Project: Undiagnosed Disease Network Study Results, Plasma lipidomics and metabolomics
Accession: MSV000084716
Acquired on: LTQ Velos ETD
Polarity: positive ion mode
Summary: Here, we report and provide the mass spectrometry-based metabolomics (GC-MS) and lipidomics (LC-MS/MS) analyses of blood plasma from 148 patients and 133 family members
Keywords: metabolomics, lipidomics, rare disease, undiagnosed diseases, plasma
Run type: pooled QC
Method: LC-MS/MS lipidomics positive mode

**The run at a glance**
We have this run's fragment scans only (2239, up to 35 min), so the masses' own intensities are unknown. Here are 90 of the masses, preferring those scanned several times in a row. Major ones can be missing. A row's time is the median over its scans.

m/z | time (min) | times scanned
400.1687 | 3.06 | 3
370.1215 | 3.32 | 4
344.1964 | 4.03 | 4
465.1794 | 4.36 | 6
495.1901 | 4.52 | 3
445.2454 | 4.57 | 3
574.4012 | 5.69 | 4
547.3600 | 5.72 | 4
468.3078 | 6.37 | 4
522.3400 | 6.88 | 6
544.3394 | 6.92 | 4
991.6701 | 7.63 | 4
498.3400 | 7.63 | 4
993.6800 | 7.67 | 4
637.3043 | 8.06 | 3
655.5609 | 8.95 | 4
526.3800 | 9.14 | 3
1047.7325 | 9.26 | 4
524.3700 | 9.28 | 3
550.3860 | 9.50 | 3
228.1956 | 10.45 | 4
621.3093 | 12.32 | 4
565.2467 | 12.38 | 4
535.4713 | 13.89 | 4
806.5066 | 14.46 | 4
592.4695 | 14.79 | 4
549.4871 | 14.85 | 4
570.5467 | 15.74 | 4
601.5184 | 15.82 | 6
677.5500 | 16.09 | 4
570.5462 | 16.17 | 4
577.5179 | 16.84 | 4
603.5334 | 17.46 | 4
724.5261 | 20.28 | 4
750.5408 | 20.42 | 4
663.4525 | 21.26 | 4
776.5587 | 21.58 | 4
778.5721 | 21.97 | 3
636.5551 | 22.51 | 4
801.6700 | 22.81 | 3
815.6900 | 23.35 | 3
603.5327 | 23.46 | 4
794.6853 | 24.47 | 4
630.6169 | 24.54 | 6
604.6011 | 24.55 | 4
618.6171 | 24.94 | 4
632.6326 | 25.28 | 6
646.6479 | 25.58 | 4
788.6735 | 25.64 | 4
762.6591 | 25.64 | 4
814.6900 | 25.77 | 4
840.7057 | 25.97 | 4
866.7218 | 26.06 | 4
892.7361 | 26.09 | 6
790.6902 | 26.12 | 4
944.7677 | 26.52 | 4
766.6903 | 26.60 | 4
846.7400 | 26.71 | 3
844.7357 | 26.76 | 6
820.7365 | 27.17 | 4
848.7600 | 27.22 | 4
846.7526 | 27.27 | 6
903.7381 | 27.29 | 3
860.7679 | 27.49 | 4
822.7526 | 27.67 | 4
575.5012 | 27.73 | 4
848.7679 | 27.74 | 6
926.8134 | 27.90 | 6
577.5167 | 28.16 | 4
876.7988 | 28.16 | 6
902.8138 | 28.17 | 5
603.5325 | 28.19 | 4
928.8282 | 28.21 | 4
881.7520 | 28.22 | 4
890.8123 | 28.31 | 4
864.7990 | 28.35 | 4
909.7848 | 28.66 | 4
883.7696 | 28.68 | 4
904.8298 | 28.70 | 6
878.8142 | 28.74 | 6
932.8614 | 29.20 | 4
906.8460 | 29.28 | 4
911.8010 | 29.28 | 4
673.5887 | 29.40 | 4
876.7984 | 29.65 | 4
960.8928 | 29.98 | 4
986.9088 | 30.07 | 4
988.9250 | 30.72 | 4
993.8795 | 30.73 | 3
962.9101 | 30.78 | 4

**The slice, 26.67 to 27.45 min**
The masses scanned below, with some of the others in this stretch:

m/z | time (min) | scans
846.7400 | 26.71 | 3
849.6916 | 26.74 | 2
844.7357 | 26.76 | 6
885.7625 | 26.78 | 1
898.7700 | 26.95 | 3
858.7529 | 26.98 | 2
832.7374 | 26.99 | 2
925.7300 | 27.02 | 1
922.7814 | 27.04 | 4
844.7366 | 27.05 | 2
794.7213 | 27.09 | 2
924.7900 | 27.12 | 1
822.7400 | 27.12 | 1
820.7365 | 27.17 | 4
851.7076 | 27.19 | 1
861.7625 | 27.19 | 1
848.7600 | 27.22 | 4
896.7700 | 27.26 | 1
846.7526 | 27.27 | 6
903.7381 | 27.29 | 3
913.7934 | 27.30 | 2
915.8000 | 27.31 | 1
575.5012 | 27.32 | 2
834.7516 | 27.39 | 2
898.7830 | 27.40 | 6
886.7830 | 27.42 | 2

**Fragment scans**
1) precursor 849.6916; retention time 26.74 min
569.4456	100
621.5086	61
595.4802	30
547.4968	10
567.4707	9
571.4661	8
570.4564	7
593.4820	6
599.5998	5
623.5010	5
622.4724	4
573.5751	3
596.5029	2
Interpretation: The ion is C53H94NaO6+. This scan alone may not settle the call.

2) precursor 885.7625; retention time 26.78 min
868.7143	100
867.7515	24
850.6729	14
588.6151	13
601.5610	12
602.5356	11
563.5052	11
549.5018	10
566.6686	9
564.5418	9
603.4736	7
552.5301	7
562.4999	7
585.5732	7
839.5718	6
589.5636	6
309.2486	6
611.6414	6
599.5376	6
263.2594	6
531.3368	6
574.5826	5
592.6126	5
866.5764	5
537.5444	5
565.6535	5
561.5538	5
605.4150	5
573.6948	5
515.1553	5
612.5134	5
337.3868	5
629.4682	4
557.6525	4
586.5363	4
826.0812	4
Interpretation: Ion formula probably C55H101N2O6+. This ion alone may not settle the call.

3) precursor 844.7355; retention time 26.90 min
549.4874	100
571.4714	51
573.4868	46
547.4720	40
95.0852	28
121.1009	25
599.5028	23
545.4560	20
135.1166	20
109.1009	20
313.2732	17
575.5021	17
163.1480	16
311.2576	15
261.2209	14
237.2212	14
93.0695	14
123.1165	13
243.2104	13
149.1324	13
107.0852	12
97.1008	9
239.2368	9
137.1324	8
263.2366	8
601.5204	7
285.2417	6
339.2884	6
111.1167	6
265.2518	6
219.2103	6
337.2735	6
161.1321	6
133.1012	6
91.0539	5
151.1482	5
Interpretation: Level 3: TG 50:4 | C53H94O6 | [M+NH4]+. Sum composition; the individual chains are not resolved.
Peak assignments:
m/z 91.0539 C7H7+
m/z 93.0695 C7H9+
m/z 95.0852 C7H11+
m/z 97.1008 C7H13+
m/z 107.0852 C8H11+
m/z 109.1009 C8H13+
m/z 111.1167 C8H15+
m/z 121.1009 C9H13+
m/z 123.1165 C9H15+
m/z 133.1012 C10H13+
m/z 135.1166 C10H15+
m/z 137.1324 C10H17+
m/z 149.1324 C11H17+
m/z 151.1482 C11H19+
m/z 161.1321 C12H17+
m/z 163.1480 C12H19+
m/z 219.2103 C16H27+
m/z 237.2212 C16H29O+
m/z 239.2368 C16H31O+
m/z 243.2104 C18H27+
m/z 261.2209 C18H29O+
m/z 263.2366 C18H31O+
m/z 265.2518 C18H33O+
m/z 285.2417 C17H33O3+
m/z 311.2576 C19H35O3+
m/z 313.2732 C19H37O3+
m/z 337.2735 C21H37O3+
m/z 339.2884 C21H39O3+
m/z 545.4560 C35H61O4+
m/z 547.4720 C35H63O4+
m/z 549.4874 C35H65O4+
m/z 571.4714 C37H63O4+
m/z 573.4868 C37H65O4+
m/z 575.5021 C37H67O4+
m/z 599.5028 C39H67O4+
m/z 601.5204 C39H69O4+

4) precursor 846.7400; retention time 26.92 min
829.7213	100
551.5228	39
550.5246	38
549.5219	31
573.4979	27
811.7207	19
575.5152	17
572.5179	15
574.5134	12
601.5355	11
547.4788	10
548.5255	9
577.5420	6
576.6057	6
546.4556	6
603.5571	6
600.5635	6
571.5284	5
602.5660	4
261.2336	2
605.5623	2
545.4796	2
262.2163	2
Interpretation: Ion formula probably C53H98NO6+. What was isolated is the M+2 isotope of that ion.

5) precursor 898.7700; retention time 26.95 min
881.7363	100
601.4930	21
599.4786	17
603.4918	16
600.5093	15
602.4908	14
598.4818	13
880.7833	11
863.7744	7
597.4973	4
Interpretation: Ion formula probably C57H102NO6+. What was isolated is the M+2 isotope of that ion.

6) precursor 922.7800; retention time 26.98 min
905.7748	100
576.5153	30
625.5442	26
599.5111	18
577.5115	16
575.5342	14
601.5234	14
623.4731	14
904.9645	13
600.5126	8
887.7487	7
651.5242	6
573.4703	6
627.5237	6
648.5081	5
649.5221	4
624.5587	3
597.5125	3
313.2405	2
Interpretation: The ion is C59H104NO6+. This scan alone may not settle the call.

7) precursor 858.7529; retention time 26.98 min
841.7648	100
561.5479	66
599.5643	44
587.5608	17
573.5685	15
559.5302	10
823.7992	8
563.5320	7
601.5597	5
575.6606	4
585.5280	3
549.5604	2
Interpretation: Ion formula probably C54H100NO6+. Estimated probability 0.64.
Peak assignments:
m/z 559.5302 C34H71O5+
m/z 587.5608 C36H75O5+
m/z 599.5643 C40H73NO2+•

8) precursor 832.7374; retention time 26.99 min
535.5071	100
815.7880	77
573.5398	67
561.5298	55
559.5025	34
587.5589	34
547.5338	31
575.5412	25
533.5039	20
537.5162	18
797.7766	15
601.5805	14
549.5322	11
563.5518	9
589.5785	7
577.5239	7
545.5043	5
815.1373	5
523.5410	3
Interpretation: Ion formula probably C52H98NO6+.

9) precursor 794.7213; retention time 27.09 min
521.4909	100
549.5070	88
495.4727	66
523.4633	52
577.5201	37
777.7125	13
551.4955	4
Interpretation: The ion is C49H96NO6+. This scan alone may not settle the call.

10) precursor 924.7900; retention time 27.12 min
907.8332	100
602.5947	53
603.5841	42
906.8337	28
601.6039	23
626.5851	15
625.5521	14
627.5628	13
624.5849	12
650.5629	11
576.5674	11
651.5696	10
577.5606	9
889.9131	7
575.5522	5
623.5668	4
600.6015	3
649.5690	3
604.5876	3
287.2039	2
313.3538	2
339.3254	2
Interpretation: The ion is C59H104NO6+. What was isolated is the M+2 isotope of that ion.

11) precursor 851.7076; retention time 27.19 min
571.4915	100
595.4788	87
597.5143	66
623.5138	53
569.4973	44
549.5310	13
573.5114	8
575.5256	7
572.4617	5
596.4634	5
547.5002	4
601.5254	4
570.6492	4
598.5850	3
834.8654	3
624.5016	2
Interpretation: Ion formula probably C53H96NaO6+. This scan alone may not settle the call.

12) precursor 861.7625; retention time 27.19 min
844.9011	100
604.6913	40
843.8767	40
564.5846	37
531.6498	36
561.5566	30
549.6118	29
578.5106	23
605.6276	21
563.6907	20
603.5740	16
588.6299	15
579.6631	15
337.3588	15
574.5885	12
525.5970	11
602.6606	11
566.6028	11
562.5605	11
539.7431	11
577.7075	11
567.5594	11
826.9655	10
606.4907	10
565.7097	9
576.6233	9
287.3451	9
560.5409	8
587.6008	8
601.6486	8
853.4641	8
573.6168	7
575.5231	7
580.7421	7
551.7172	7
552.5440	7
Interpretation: Ion formula probably C53H101N2O6+. This ion alone may not settle the call.

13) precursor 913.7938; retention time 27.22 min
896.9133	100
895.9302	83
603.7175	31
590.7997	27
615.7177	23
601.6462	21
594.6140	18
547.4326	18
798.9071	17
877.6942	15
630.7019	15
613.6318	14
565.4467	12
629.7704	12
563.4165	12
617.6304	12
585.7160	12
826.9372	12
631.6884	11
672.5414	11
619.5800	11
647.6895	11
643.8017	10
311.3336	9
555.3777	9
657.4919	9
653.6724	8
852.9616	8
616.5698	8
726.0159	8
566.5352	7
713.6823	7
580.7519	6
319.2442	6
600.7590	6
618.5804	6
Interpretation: Ion formula probably C57H105N2O6+. This ion alone may not settle the call.

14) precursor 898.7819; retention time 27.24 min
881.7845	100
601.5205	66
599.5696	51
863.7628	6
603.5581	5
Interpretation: Ion formula probably C57H104NO6+. Estimated probability 0.80.
Peak assignments:
m/z 601.5205 C39H69O4+
m/z 881.7845 C57H103NO5+•

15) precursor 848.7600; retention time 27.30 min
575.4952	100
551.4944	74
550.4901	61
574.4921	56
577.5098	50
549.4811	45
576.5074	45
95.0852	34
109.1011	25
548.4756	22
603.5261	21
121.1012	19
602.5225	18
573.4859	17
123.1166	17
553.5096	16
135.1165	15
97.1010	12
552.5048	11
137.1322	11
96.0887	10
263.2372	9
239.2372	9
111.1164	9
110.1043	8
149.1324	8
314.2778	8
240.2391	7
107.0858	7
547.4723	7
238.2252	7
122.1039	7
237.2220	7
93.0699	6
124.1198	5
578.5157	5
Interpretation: The ion is C53H100NO6+. What was isolated is the M+2 isotope of that ion.

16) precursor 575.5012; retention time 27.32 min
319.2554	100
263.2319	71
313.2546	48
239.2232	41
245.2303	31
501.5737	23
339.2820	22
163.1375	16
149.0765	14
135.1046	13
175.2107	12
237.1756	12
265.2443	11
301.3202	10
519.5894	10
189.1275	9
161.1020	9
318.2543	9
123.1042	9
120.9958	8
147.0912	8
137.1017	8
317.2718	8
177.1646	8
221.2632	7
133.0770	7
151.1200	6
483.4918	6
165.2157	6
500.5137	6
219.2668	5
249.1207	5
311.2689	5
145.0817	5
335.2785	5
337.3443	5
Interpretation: Ion formula probably C37H67O4+. Some main peaks are unassigned, so the spectrum may be mixed.

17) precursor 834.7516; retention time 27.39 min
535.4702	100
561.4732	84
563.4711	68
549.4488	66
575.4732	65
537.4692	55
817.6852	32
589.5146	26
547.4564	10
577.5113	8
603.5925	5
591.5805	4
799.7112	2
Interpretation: The ion is C52H100NO6+. This scan alone may not settle the call.

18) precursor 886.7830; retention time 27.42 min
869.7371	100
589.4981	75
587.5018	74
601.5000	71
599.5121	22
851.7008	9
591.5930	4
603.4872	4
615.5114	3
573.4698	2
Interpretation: Ion formula probably C56H104NO6+. Some main peaks are unassigned, so the spectrum may be mixed.

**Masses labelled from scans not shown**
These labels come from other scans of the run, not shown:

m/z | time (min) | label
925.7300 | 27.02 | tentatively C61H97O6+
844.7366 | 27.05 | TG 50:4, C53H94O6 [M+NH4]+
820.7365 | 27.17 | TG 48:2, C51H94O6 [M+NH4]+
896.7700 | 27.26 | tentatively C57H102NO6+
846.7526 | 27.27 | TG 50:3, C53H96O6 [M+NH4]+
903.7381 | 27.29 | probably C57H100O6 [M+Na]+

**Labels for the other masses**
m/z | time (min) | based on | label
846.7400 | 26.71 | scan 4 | perhaps an isotope peak of C53H98NO6+
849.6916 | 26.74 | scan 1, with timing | probably [M+Na]+ of the molecule that gives 844.7357 (TG 50:4)
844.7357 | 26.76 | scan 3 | TG 50:4, C53H94O6 [M+NH4]+
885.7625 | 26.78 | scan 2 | tentatively C55H101N2O6+
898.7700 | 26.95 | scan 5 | perhaps an isotope peak of C57H102NO6+
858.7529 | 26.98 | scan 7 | tentatively C54H100NO6+
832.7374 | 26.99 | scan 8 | tentatively C52H98NO6+
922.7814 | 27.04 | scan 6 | probably C59H104NO6+
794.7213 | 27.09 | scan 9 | probably C49H96NO6+
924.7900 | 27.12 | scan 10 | perhaps an isotope peak of C59H104NO6+
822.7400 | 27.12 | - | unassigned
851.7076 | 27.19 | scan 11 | tentatively C53H96NaO6+
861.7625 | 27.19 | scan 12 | tentatively C53H101N2O6+
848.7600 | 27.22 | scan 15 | perhaps an isotope peak of C53H100NO6+
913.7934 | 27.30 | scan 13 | tentatively C57H105N2O6+
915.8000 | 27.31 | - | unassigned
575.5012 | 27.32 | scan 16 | tentatively C37H67O4+ (the spectrum may be mixed)
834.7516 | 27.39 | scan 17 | probably C52H100NO6+
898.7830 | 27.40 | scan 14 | tentatively C57H104NO6+
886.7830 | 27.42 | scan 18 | tentatively C56H104NO6+ (the spectrum may be mixed)

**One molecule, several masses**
- At 26.76 min, 2 masses probably come from one molecule, TG 50:4 (C53H94O6): 844.7357 [M+NH4]+ and 849.6916 [M+Na]+.